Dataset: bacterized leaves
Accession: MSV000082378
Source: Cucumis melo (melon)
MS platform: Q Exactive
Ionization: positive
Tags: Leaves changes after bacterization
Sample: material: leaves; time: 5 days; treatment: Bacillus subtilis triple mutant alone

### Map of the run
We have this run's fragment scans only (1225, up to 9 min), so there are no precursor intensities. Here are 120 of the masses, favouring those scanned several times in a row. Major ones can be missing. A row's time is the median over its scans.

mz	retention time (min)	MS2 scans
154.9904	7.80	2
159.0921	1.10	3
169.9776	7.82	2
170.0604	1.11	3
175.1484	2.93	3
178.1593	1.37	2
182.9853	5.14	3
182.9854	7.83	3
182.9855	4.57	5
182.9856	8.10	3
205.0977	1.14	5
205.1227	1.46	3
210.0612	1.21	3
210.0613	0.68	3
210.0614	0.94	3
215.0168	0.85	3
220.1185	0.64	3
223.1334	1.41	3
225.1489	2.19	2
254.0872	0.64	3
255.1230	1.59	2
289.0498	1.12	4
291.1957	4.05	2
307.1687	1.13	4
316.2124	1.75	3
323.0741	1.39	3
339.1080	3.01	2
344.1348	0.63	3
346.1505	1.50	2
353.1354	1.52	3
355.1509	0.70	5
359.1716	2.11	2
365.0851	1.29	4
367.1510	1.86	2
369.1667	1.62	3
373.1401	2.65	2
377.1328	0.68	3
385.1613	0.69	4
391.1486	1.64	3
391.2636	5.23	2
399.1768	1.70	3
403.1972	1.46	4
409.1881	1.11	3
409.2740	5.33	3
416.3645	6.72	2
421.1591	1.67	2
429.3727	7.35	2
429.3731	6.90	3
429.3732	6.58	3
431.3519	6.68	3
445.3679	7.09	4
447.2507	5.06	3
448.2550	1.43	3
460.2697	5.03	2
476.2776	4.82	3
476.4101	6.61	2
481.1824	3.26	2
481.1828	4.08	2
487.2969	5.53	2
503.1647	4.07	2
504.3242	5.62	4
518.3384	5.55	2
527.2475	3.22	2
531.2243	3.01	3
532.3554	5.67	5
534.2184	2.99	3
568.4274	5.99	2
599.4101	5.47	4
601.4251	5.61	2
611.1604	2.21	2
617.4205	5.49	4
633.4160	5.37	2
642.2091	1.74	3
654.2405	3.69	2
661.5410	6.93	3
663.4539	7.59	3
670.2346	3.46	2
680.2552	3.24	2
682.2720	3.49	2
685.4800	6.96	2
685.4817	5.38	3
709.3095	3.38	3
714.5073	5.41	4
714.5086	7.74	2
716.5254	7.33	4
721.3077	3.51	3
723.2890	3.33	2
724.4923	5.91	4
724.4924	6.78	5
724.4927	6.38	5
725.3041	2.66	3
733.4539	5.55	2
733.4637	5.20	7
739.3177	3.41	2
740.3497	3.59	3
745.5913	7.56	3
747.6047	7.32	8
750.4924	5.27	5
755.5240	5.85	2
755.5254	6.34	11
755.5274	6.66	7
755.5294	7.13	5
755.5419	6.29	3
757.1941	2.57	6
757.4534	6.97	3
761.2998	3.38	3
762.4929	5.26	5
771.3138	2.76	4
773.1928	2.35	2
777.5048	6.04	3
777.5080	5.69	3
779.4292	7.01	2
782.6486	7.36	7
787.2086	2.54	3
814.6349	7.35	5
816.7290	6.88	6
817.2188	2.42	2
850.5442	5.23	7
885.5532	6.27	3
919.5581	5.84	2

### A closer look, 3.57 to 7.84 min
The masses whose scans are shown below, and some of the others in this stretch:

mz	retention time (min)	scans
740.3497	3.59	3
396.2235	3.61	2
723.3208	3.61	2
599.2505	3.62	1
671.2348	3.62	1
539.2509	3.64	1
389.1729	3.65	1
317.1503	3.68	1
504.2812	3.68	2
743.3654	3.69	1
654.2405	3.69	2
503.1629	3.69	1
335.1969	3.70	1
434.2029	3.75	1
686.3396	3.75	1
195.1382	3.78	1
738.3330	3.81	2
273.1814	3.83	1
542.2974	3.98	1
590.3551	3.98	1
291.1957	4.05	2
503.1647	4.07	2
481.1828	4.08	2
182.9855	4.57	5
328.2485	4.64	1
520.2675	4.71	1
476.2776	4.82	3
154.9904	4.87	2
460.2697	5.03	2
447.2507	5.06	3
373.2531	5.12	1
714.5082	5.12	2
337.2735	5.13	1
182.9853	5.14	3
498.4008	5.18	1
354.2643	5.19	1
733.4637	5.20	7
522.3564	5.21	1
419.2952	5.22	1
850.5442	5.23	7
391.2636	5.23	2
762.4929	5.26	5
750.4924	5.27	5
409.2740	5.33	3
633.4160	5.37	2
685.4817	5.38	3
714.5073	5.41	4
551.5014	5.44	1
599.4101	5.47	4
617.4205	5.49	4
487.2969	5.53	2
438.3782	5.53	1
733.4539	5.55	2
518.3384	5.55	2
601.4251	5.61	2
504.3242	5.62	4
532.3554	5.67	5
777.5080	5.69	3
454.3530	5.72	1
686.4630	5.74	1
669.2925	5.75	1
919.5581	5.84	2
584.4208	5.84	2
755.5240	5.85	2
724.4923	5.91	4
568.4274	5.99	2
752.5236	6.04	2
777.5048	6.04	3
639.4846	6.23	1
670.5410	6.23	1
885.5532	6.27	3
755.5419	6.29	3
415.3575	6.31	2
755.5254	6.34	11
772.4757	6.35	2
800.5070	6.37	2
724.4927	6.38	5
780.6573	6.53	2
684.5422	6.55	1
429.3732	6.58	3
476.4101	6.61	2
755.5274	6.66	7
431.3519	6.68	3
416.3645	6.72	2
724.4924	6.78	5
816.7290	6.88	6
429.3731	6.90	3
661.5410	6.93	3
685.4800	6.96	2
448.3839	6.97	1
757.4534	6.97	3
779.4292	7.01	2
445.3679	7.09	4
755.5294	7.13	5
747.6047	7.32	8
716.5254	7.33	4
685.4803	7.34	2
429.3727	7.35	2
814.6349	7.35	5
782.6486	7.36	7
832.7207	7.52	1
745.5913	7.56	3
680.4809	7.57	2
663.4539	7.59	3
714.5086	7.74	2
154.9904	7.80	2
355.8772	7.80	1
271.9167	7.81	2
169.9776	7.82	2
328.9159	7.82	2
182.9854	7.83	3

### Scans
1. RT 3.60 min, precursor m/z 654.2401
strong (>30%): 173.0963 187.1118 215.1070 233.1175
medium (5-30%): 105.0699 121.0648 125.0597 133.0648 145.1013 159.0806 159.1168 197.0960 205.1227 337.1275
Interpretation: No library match. Ranked ion formulas (unconfirmed): C30H40NO15+, score 0.83. Top candidate: [M+NH4]+ of C30H36O15. Under C30H40NO15+: fragment formulas: 337.1275 C17H21O7+, 233.1175 C14H17O3+, 215.1070 C14H15O2+, 205.1227 C13H17O2+, 197.0960 C14H13O+, 187.1118 C13H15O+, 173.0963 C12H13O+, 159.1168 C12H15+, 159.0806 C11H11O+, 145.1013 C11H13+, 133.0648 C9H9O+, 125.0597 C7H9O2+, 121.0648 C8H9O+, 105.0699 C8H9+.

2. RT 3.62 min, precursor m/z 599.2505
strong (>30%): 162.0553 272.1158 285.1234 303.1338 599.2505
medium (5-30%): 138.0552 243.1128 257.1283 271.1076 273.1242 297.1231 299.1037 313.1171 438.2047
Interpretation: Likely formula C33H34N4O7 ([M+H]+, ion C33H35N4O7+). Class: Tetrapyrroles and derivatives.
Assigned peaks: 138.0552 = C7H8NO2+; 162.0553 = C9H8NO2+; 243.1128 = C14H15N2O2+; 257.1283 = C15H17N2O2+; 271.1076 = C15H15N2O3+; 272.1158 = C15H16N2O3+•; 273.1242 = C15H17N2O3+; 285.1234 = C16H17N2O3+; 297.1231 = C17H17N2O3+; 299.1037 = C16H15N2O4+; 303.1338 = C16H19N2O4+; 313.1171 = C14H19NO7+•; 599.2505 = C33H35N4O7+ precursor
Chance of each structure for C33H34N4O7 [M+H]+: C=CC1=C(C)C(=Cc2[nH]c(C=C3N=C(C=C4NC(=O)C(C)=C4C4CO4)C(C)=C3CCC(=O)O)c(CCC(=O)O)c2C)NC1=O (in silico): 6%; C=CC1=C(C)C(=Cc2[nH]c(C(=O)c3[nH]c(C=C4NC(=O)C(C)=C4CCC(=O)O)c(CCC(=O)O)c3C)c(C)c2C=C)NC1=O: 3%; C=CC1=C(C)C(=Cc2[nH]c(C(=O)c3[nH]c(C=C4NC(=O)C(C)=C4C=C)c(C)c3CCC(=O)O)c(CCC(=O)O)c2C)NC1=O: 3%; other: 88%

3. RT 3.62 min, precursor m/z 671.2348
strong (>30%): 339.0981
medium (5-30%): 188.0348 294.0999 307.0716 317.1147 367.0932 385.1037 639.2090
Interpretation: Ion formula probably C35H35N4O10+.
Assigned peaks: 188.0348 = C10H6NO3+; 307.0716 = C17H11N2O4+; 317.1147 = C16H17N2O5+; 339.0981 = C18H15N2O5+; 367.0932 = C19H15N2O6+; 385.1037 = C19H17N2O7+; 639.2090 = C34H31N4O9+

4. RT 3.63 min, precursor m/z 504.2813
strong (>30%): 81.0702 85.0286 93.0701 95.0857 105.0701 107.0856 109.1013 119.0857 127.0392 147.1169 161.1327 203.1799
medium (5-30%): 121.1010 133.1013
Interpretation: Likely formula C24H38O10 ([M+NH4]+, ion C24H42NO10+). Class: Prenol lipids.
Assigned peaks: 81.0702 = C6H9+; 85.0286 = C4H5O2+; 93.0701 = C7H9+; 95.0857 = C7H11+; 105.0701 = C8H9+; 107.0856 = C8H11+; 109.1013 = C8H13+; 119.0857 = C9H11+; 121.1010 = C9H13+; 127.0392 = C6H7O3+; 133.1013 = C10H13+; 147.1169 = C11H15+; 161.1327 = C12H17+; 203.1799 = C15H23+

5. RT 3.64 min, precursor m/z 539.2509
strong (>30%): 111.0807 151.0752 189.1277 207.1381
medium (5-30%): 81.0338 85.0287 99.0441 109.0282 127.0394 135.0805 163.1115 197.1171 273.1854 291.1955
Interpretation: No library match. Ranked ion formulas (unconfirmed): C27H39O11+, score 0.37; C28H35N4O7+, score 0.10. Low-mass fragments fit 135.0805 C9H11O+, 127.0394 C6H7O3+, 111.0807 C7H11O+, 109.0282 C6H5O2+, 99.0441 C5H7O2+, 85.0287 C4H5O2+, 81.0338 C5H5O+.

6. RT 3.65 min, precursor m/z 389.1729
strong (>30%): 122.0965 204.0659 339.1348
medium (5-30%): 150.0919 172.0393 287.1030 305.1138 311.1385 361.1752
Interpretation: Ion formula probably C20H25N2O6+.
Assigned peaks: 122.0965 = C8H12N+; 150.0919 = C9H12NO+; 172.0393 = C10H6NO2+; 204.0659 = C11H10NO3+; 287.1030 = C15H15N2O4+; 305.1138 = C15H17N2O5+; 311.1385 = C18H19N2O3+; 339.1348 = C19H19N2O4+; 361.1752 = C19H25N2O5+

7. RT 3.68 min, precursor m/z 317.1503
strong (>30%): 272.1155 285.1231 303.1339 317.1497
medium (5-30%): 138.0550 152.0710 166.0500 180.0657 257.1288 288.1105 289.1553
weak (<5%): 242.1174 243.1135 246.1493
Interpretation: Likely formula C17H20N2O4 ([M+H]+, ion C17H21N2O4+).
Assigned peaks: 138.0550 = C7H8NO2+; 152.0710 = C8H10NO2+; 166.0500 = C8H8NO3+; 180.0657 = C9H10NO3+; 242.1174 = C15H16NO2+; 243.1135 = C14H15N2O2+; 246.1493 = C15H20NO2+; 257.1288 = C15H17N2O2+; 272.1155 = C15H16N2O3+•; 285.1231 = C16H17N2O3+; 288.1105 = C15H16N2O4+•; 289.1553 = C16H21N2O3+; 303.1339 = C16H19N2O4+; 317.1497 = C17H21N2O4+ precursor

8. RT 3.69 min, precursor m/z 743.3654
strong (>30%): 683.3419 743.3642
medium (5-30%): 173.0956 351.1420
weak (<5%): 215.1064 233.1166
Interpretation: [M+Na]+ of C38H56O13; a weak lead is Cucurbitacin B 2-O-beta-D-glucoside, CC(=O)OC(C)(C)C=CC(=O)C(C)(O)C1C(O)CC2(C)C3CC=C4C(CC(OC5OC(CO)C(O)C(O)C5O)C(=O)C4(C)C)C3(C)C(=O)CC12C or something close to it. Class: Steroids and steroid derivatives.
Assigned peaks: 173.0956 = C12H13O+; 215.1064 = C14H15O2+; 233.1166 = C14H17O3+; 351.1420 = C16H24NaO7+; 683.3419 = C36H52NaO11+; 743.3642 = C38H56NaO13+ precursor

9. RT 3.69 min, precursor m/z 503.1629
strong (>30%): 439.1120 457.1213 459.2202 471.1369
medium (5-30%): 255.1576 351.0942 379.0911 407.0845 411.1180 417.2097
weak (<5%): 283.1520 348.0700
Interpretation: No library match. No formula scored well. Precursor loses CH4O to 471.1369, C2H6O to 457.1213.

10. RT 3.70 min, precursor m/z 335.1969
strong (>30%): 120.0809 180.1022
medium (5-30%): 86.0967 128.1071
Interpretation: [M+H]+ of C18H26N2O4; a weak lead is COC(=O)C(Cc1ccccc1)NC(=O)C(CC(C)C)NC(C)=O or something close to it. Class: Carboxylic acids and derivatives.
Assigned peaks: 86.0967 = C5H12N+; 120.0809 = C8H10N+; 128.1071 = C7H14NO+; 180.1022 = C10H14NO2+

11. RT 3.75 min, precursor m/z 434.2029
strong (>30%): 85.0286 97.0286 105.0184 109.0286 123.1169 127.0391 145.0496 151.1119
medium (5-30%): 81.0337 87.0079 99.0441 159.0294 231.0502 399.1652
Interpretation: Likely formula C19H28O10 ([M+NH4]+, ion C19H32NO10+).
Assigned peaks: 81.0337 = C5H5O+; 85.0286 = C4H5O2+; 87.0079 = C3H3O3+; 97.0286 = C5H5O2+; 99.0441 = C5H7O2+; 105.0184 = C3H5O4+; 109.0286 = C6H5O2+; 123.1169 = C9H15+; 127.0391 = C6H7O3+; 145.0496 = C6H9O4+; 151.1119 = C10H15O+; 159.0294 = C6H7O5+; 231.0502 = C9H11O7+; 399.1652 = C19H27O9+

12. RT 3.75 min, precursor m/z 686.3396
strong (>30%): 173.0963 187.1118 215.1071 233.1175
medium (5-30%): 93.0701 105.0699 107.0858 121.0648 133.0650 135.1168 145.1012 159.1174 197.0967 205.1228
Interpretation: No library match. Ranked ion formulas (unconfirmed): C33H52NO14+, score 0.71. Top candidate: [M+NH4]+ of C33H48O14. Under C33H52NO14+: peaks explained: 233.1175 C14H17O3+, 215.1071 C14H15O2+, 205.1228 C13H17O2+, 197.0967 C14H13O+, 187.1118 C13H15O+, 173.0963 C12H13O+, 159.1174 C12H15+, 145.1012 C11H13+, 135.1168 C10H15+, 133.0650 C9H9O+, 121.0648 C8H9O+, 107.0858 C8H11+, 105.0699 C8H9+, 93.0701 C7H9+.

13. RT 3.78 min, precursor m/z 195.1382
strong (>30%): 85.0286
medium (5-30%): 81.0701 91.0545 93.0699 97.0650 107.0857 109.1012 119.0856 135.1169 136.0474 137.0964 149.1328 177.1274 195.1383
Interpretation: Ion formula C12H19O2+; adduct and structure open.
Assigned peaks: 81.0701 = C6H9+; 85.0286 = C4H5O2+; 91.0545 = C7H7+; 93.0699 = C7H9+; 97.0650 = C6H9O+; 107.0857 = C8H11+; 109.1012 = C8H13+; 119.0856 = C9H11+; 135.1169 = C10H15+; 137.0964 = C9H13O+; 149.1328 = C11H17+; 177.1274 = C12H17O+; 195.1383 = C12H19O2+ precursor

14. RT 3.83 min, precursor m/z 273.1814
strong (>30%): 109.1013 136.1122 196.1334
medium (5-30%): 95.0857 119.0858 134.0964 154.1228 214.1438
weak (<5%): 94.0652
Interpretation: Likely formula C13H21NO4 ([M+NH4]+, ion C13H25N2O4+).
Assigned peaks: 94.0652 = C6H8N+; 95.0857 = C7H11+; 109.1013 = C8H13+; 119.0858 = C9H11+; 134.0964 = C9H12N+; 136.1122 = C9H14N+; 154.1228 = C9H16NO+; 196.1334 = C11H18NO2+; 214.1438 = C11H20NO3+

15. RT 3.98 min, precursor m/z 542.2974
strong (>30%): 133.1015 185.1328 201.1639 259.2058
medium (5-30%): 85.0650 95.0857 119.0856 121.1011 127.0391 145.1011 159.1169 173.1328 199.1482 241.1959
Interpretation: Likely formula C27H40O10 ([M+NH4]+, ion C27H44NO10+).
Assigned peaks: 85.0650 = C5H9O+; 95.0857 = C7H11+; 119.0856 = C9H11+; 121.1011 = C9H13+; 127.0391 = C6H7O3+; 133.1015 = C10H13+; 145.1011 = C11H13+; 159.1169 = C12H15+; 173.1328 = C13H17+; 185.1328 = C14H17+; 199.1482 = C15H19+; 201.1639 = C15H21+; 241.1959 = C18H25+; 259.2058 = C18H27O+

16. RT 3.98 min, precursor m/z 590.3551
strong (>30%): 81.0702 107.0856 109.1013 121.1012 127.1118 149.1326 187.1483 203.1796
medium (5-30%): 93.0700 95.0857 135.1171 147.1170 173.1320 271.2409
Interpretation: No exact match. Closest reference: a known compound, C=C1C(OC2OC(CO)C(O)C(O)C2O)CC2C(C)(C)C(O)CCC2(C)C1CCC(C)=CCOC(=O)CC(=O)O ([M+NH4]+ 588.3378), shifted by +2.0157 (+H2). Likely C29H48O11, observed as [M+NH4]+. The scaffold is a hypothesis.
Assigned peaks: 81.0702 = C6H9+; 93.0700 = C7H9+; 95.0857 = C7H11+; 107.0856 = C8H11+; 109.1013 = C8H13+; 121.1012 = C9H13+; 135.1171 = C10H15+; 147.1170 = C11H15+; 149.1326 = C11H17+; 173.1320 = C13H17+; 187.1483 = C14H19+; 203.1796 = C15H23+

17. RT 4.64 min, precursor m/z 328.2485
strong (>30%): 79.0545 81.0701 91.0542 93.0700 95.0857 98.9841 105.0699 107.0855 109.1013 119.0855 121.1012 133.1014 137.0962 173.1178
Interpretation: Likely formula C18H30O4 ([M+NH4]+, ion C18H34NO4+).
Assigned peaks: 79.0545 = C6H7+; 81.0701 = C6H9+; 91.0542 = C7H7+; 93.0700 = C7H9+; 95.0857 = C7H11+; 105.0699 = C8H9+; 107.0855 = C8H11+; 109.1013 = C8H13+; 119.0855 = C9H11+; 121.1012 = C9H13+; 133.1014 = C10H13+; 137.0962 = C9H13O+; 173.1178 = C9H17O3+

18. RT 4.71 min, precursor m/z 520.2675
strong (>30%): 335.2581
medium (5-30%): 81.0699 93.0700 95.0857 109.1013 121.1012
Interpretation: Ion formula C24H43NO9P+; adduct and structure open. Class: Glycerophospholipids.
Assigned peaks: 81.0699 = C6H9+; 93.0700 = C7H9+; 95.0857 = C7H11+; 109.1013 = C8H13+; 121.1012 = C9H13+; 335.2581 = C21H35O3+

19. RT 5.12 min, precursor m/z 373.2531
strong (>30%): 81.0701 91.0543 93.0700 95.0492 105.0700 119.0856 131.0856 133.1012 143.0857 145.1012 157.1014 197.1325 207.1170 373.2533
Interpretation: Ion formula probably C27H33O+. This ion alone may not settle the call.
Assigned peaks: 81.0701 = C6H9+; 91.0543 = C7H7+; 93.0700 = C7H9+; 95.0492 = C6H7O+; 105.0700 = C8H9+; 119.0856 = C9H11+; 131.0856 = C10H11+; 133.1012 = C10H13+; 143.0857 = C11H11+; 145.1012 = C11H13+; 157.1014 = C12H13+; 197.1325 = C15H17+; 207.1170 = C16H15+; 373.2533 = C27H33O+ precursor

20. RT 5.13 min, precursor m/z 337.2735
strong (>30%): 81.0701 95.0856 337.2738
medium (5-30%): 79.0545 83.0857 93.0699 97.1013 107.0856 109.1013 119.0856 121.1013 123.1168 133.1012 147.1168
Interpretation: Tentatively the lipid MG 18:2 (C21H38O4, [M+H-H2O]+).
Assigned peaks: 79.0545 = C6H7+; 81.0701 = C6H9+; 83.0857 = C6H11+; 93.0699 = C7H9+; 95.0856 = C7H11+; 97.1013 = C7H13+; 107.0856 = C8H11+; 109.1013 = C8H13+; 119.0856 = C9H11+; 121.1013 = C9H13+; 123.1168 = C9H15+; 133.1012 = C10H13+; 147.1168 = C11H15+; 337.2738 = C21H37O3+ precursor

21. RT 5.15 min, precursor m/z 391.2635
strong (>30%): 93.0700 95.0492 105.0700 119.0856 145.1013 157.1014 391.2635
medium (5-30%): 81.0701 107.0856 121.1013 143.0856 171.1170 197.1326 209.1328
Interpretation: Ion formula probably C27H35O2+.
Assigned peaks: 81.0701 = C6H9+; 93.0700 = C7H9+; 95.0492 = C6H7O+; 105.0700 = C8H9+; 107.0856 = C8H11+; 119.0856 = C9H11+; 121.1013 = C9H13+; 143.0856 = C11H11+; 145.1013 = C11H13+; 157.1014 = C12H13+; 171.1170 = C13H15+; 197.1326 = C15H17+; 209.1328 = C16H17+; 391.2635 = C27H35O2+ precursor

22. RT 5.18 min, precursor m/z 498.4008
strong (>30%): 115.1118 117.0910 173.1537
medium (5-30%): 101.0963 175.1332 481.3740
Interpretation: Likely formula C25H52O8 ([M+NH4]+, ion C25H56NO8+). Class: Organooxygen compounds.
Assigned peaks: 101.0963 = C6H13O+; 115.1118 = C7H15O+; 117.0910 = C6H13O2+; 173.1537 = C10H21O2+; 175.1332 = C9H19O3+; 481.3740 = C25H53O8+

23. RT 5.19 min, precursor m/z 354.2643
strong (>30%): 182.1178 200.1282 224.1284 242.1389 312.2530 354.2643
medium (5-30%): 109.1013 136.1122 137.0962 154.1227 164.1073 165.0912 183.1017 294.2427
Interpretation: Ion formula C20H36NO4+; adduct and structure open.
Assigned peaks: 109.1013 = C8H13+; 136.1122 = C9H14N+; 137.0962 = C9H13O+; 154.1227 = C9H16NO+; 164.1073 = C10H14NO+; 165.0912 = C10H13O2+; 182.1178 = C10H16NO2+; 183.1017 = C10H15O3+; 200.1282 = C10H18NO3+; 224.1284 = C12H18NO3+; 242.1389 = C12H20NO4+; 294.2427 = C18H32NO2+; 312.2530 = C18H34NO3+; 354.2643 = C20H36NO4+ precursor

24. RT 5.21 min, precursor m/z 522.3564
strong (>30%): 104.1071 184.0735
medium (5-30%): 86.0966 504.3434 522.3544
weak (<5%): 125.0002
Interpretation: [M+H]+ of LPC 18:1, C26H52NO7P (rule-based lipid annotation).
Assigned peaks: 86.0966 = C5H12N+; 104.1071 = C5H14NO+; 125.0002 = C2H6O4P+; 184.0735 = C5H15NO4P+; 504.3434 = C26H51NO6P+; 522.3544 = C26H53NO7P+ precursor

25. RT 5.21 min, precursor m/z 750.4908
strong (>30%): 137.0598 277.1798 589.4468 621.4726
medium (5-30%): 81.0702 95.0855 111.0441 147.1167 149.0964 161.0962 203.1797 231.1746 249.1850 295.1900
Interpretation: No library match. Ranked ion formulas (unconfirmed): C40H68N3O10+, score 0.13. Low-mass fragments fit 149.0964 C10H13O+, 147.1167 C11H15+, 111.0441 C6H7O2+, 95.0855 C7H11+, 81.0702 C6H9+.

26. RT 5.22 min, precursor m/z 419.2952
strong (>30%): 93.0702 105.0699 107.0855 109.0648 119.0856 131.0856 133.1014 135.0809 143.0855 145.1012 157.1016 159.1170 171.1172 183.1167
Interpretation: Ion formula probably C29H39O2+.
Assigned peaks: 93.0702 = C7H9+; 105.0699 = C8H9+; 107.0855 = C8H11+; 109.0648 = C7H9O+; 119.0856 = C9H11+; 131.0856 = C10H11+; 133.1014 = C10H13+; 135.0809 = C9H11O+; 143.0855 = C11H11+; 145.1012 = C11H13+; 157.1016 = C12H13+; 159.1170 = C12H15+; 171.1172 = C13H15+; 183.1167 = C14H15+

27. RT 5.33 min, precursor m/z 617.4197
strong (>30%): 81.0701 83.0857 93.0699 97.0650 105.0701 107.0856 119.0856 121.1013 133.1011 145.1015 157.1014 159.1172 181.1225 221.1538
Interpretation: Ion formula probably C40H57O5+. Class: Prenol lipids.
Assigned peaks: 81.0701 = C6H9+; 83.0857 = C6H11+; 93.0699 = C7H9+; 97.0650 = C6H9O+; 105.0701 = C8H9+; 107.0856 = C8H11+; 119.0856 = C9H11+; 121.1013 = C9H13+; 133.1011 = C10H13+; 145.1015 = C11H13+; 157.1014 = C12H13+; 159.1172 = C12H15+; 181.1225 = C11H17O2+; 221.1538 = C14H21O2+

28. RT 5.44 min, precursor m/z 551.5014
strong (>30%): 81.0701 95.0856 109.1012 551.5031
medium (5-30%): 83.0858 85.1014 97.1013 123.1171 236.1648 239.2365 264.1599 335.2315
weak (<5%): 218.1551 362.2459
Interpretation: Ion formula C35H67O4+; adduct and structure open. Class: Glycerolipids.
Assigned peaks: 81.0701 = C6H9+; 83.0858 = C6H11+; 85.1014 = C6H13+; 95.0856 = C7H11+; 97.1013 = C7H13+; 109.1012 = C8H13+; 123.1171 = C9H15+; 239.2365 = C16H31O+; 551.5031 = C35H67O4+ precursor

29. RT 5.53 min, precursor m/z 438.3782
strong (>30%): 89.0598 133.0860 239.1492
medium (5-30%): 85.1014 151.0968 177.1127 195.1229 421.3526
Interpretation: Likely formula C23H48O6 ([M+NH4]+, ion C23H52NO6+). Class: Organooxygen compounds.
Assigned peaks: 85.1014 = C6H13+; 151.0968 = C6H15O4+; 195.1229 = C8H19O5+; 239.1492 = C10H23O6+; 421.3526 = C23H49O6+

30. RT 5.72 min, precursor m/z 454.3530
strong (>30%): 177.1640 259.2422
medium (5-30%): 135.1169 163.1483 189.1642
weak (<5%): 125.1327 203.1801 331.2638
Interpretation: Ion formula C26H48NO5+; adduct and structure open. Class: Prenol lipids.
Assigned peaks: 125.1327 = C9H17+; 135.1169 = C10H15+; 163.1483 = C12H19+; 177.1640 = C13H21+; 189.1642 = C14H21+; 203.1801 = C15H23+; 259.2422 = C19H31+

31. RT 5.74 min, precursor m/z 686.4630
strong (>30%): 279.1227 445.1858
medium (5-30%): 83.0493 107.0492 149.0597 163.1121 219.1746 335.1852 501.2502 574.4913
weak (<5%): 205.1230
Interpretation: Likely formula C40H60O8 ([M+NH4]+, ion C40H64NO8+). Class: Benzene and substituted derivatives.
Assigned peaks: 83.0493 = C5H7O+; 107.0492 = C7H7O+; 149.0597 = C9H9O2+; 163.1121 = C11H15O+; 205.1230 = C13H17O2+; 219.1746 = C15H23O+; 279.1227 = C15H19O5+; 335.1852 = C19H27O5+; 445.1858 = C24H29O8+; 501.2502 = C28H37O8+
Chance of each structure for C40H60O8 [M+NH4]+: CC(C)(C)c1cc(CCC(=O)OCC2(COC(=O)CCc3cc(C(C)(C)C)c(O)c(C(C)(C)C)c3)COCOC2)cc(C(C)(C)C)c1O (in silico): 19%; CC(COC=O)(COC(=O)CCc1cc(C(C)(C)C)c(O)c(C(C)(C)C)c1)COC(=O)CCc1cc(C(C)(C)C)c(O)c(C(C)(C)C)c1: 5%; other: 76%

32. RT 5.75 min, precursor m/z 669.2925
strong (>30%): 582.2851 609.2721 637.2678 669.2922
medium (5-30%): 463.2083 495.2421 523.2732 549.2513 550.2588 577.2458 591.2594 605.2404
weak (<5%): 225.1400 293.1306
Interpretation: Likely formula C37H40N4O8 ([M+H]+, ion C37H41N4O8+). Class: Tetrapyrroles and derivatives.
Assigned peaks: 463.2083 = C23H31N2O8+; 495.2421 = C35H31N2O+; 523.2732 = C34H37NO4+•; 549.2513 = C33H33N4O4+; 550.2588 = C35H36NO5+; 577.2458 = C34H33N4O5+; 582.2851 = C36H40NO6+; 591.2594 = C35H35N4O5+; 605.2404 = C35H33N4O6+; 609.2721 = C35H37N4O6+; 637.2678 = C36H37N4O7+; 669.2922 = C37H41N4O8+ precursor
Chance of each structure for C37H40N4O8 [M+H]+: CCc1c(C)c2cc3[nH]c(cc4nc(c(C(=O)C(=O)OC)c5nc(cc1[nH]2)C(C)=C5C(=O)OC)C(CCC(=O)OC)C4C)c(C)c3C(C)=O (in silico): 11%; other: 89%

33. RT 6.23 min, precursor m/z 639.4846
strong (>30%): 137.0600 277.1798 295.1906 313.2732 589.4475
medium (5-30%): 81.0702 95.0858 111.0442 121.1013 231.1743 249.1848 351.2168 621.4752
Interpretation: Ion formula C37H67O8+; adduct and structure open. This ion alone may not settle the call.
Assigned peaks: 81.0702 = C6H9+; 95.0858 = C7H11+; 111.0442 = C6H7O2+; 121.1013 = C9H13+; 137.0600 = C8H9O2+; 231.1743 = C16H23O+; 249.1848 = C16H25O2+; 277.1798 = C17H25O3+; 295.1906 = C17H27O4+; 313.2732 = C19H37O3+; 351.2168 = C20H31O5+; 589.4475 = C36H61O6+; 621.4752 = C37H65O7+

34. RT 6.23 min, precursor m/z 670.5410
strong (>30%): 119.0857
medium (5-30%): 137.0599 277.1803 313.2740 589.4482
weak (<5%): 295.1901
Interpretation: C42H72NO5+ fits the precursor's mass; [M+NH4]+ of C42H68O5. Structure not assigned.
Assigned peaks: 119.0857 = C9H11+; 137.0599 = C8H9O2+; 277.1803 = C17H25O3+; 295.1901 = C17H27O4+; 313.2740 = C19H37O3+

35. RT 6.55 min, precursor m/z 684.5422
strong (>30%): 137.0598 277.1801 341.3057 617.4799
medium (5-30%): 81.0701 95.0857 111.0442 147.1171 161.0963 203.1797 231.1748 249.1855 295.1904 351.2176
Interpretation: Likely formula C39H70O8 ([M+NH4]+, ion C39H74NO8+).
Assigned peaks: 81.0701 = C6H9+; 95.0857 = C7H11+; 111.0442 = C6H7O2+; 137.0598 = C8H9O2+; 147.1171 = C11H15+; 161.0963 = C11H13O+; 203.1797 = C15H23+; 231.1748 = C16H23O+; 249.1855 = C16H25O2+; 277.1801 = C17H25O3+; 295.1904 = C17H27O4+; 341.3057 = C21H41O3+; 351.2176 = C20H31O5+; 617.4799 = C38H65O6+

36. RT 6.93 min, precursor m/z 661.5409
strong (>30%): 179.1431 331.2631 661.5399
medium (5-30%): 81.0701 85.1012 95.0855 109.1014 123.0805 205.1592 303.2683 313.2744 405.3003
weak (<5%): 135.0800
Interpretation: Formula only (level 4): ion C41H73O6+; adduct uncertain.
Assigned peaks: 81.0701 = C6H9+; 85.1012 = C6H13+; 95.0855 = C7H11+; 109.1014 = C8H13+; 123.0805 = C8H11O+; 135.0800 = C9H11O+; 179.1431 = C12H19O+; 205.1592 = C14H21O+; 303.2683 = C21H35O+; 313.2744 = C19H37O3+; 331.2631 = C22H35O2+; 405.3003 = C25H41O4+; 661.5399 = C41H73O6+ precursor

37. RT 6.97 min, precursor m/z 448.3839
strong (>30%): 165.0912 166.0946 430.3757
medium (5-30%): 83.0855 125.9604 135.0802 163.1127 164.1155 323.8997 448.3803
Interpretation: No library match. No formula scored well. Low-mass fragments fit 135.0802 C9H11O+, 83.0855 C6H11+.

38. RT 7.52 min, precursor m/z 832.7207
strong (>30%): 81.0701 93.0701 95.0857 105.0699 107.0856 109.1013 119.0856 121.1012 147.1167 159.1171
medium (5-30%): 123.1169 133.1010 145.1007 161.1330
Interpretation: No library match. No formula scored well. Low-mass fragments fit 161.1330 C12H17+, 159.1171 C12H15+, 147.1167 C11H15+, 133.1010 C10H13+, 123.1169 C9H15+, 121.1012 C9H13+, 119.0856 C9H11+, 109.1013 C8H13+, 107.0856 C8H11+, 105.0699 C8H9+, 95.0857 C7H11+, 93.0701 C7H9+, 81.0701 C6H9+.

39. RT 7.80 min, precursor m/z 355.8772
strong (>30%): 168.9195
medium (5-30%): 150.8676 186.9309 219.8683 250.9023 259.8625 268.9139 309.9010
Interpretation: Likely inorganic or metal-containing ion.

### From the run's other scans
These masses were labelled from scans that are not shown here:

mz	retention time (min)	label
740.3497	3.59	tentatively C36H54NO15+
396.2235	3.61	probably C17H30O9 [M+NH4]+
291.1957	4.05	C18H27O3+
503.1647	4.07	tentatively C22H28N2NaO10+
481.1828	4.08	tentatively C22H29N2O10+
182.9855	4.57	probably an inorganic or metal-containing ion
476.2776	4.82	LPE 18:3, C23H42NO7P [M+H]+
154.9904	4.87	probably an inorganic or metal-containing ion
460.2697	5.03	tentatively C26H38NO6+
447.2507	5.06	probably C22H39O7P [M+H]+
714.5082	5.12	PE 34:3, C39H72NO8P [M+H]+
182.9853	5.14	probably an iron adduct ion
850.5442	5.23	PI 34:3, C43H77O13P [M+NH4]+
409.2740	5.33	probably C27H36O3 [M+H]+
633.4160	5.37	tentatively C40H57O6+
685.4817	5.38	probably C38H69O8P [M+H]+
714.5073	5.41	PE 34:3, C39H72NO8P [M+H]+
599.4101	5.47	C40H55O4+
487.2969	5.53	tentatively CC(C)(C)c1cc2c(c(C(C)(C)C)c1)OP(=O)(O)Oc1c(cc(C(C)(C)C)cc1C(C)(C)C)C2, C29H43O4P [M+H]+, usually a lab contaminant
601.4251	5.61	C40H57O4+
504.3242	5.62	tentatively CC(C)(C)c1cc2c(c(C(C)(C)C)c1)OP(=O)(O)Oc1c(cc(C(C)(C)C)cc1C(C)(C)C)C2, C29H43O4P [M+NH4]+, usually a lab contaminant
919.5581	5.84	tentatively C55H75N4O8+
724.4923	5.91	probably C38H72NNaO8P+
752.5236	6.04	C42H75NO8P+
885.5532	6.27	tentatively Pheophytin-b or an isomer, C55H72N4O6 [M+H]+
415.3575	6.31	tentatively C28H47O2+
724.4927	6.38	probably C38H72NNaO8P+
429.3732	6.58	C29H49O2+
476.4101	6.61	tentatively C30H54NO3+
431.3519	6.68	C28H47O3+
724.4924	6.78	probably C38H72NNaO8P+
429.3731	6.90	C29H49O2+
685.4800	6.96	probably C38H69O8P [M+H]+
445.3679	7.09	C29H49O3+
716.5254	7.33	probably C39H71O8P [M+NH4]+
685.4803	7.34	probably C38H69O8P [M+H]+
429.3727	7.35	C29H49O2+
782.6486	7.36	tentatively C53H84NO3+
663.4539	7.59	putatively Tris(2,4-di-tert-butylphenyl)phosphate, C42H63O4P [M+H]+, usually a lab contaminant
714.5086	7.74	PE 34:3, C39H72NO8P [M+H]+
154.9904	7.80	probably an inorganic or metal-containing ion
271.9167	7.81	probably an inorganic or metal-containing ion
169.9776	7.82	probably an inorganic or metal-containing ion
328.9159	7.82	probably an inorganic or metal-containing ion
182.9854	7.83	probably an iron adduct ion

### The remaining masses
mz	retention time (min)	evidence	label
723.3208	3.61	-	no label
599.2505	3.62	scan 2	probably C33H34N4O7 [M+H]+
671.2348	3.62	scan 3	tentatively C35H35N4O10+
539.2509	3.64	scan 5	no label
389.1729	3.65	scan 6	tentatively C20H25N2O6+
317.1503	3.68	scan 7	probably C17H20N2O4 [M+H]+
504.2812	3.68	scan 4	probably C24H38O10 [M+NH4]+
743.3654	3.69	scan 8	tentatively Cucurbitacin B 2-O-beta-D-glucoside or an isomer, C38H56O13 [M+Na]+
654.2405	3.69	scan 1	no label
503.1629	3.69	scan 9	no label
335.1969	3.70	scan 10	tentatively COC(=O)C(Cc1ccccc1)NC(=O)C(CC(C)C)NC(C)=O or an isomer, C18H26N2O4 [M+H]+
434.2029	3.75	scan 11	probably C19H28O10 [M+NH4]+
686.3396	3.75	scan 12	no label
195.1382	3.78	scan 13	C12H19O2+
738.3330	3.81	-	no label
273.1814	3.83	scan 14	probably C13H21NO4 [M+NH4]+
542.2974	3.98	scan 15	probably C27H40O10 [M+NH4]+
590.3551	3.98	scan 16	probably C29H48O11 [M+NH4]+
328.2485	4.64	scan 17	probably C18H30O4 [M+NH4]+
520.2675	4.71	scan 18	C24H43NO9P+
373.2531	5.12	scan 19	tentatively C27H33O+
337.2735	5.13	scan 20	tentatively MG 18:2, C21H38O4 [M+H-H2O]+
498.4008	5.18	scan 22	probably C25H52O8 [M+NH4]+
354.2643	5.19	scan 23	C20H36NO4+
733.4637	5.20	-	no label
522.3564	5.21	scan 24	LPC 18:1, C26H52NO7P [M+H]+
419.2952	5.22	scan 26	tentatively C29H39O2+
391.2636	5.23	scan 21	tentatively C27H35O2+
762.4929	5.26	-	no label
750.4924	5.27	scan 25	no label
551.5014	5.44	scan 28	C35H67O4+
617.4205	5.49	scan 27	tentatively C40H57O5+
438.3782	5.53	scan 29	probably C23H48O6 [M+NH4]+
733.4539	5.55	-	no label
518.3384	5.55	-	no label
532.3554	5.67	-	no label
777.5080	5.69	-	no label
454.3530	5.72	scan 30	C26H48NO5+
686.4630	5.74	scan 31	probably C40H60O8 [M+NH4]+
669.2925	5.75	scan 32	probably C37H40N4O8 [M+H]+
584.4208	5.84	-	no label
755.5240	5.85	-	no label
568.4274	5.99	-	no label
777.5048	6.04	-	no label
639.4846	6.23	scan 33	probably C37H67O8+
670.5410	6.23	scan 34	probably C42H68O5 [M+NH4]+
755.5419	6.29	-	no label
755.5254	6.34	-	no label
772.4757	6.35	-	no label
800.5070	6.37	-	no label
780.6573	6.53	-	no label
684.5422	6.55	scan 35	probably C39H70O8 [M+NH4]+
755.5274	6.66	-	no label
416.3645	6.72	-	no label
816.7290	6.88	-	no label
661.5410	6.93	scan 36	C41H73O6+
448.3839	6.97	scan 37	no label
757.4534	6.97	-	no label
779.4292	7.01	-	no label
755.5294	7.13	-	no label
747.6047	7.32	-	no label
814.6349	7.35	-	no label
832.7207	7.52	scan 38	no label
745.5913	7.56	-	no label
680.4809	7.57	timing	probably [M+NH4]+ of the molecule that gives 663.4539 (putatively Tris(2,4-di-tert-butylphenyl)phosphate), usually a lab contaminant
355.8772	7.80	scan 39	probably an inorganic or metal-containing ion

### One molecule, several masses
- At 7.59 min, 2 masses probably come from one molecule, putatively Tris(2,4-di-tert-butylphenyl)phosphate (C42H63O4P), usually a lab contaminant: 663.4539 [M+H]+ and 680.4809 [M+NH4]+.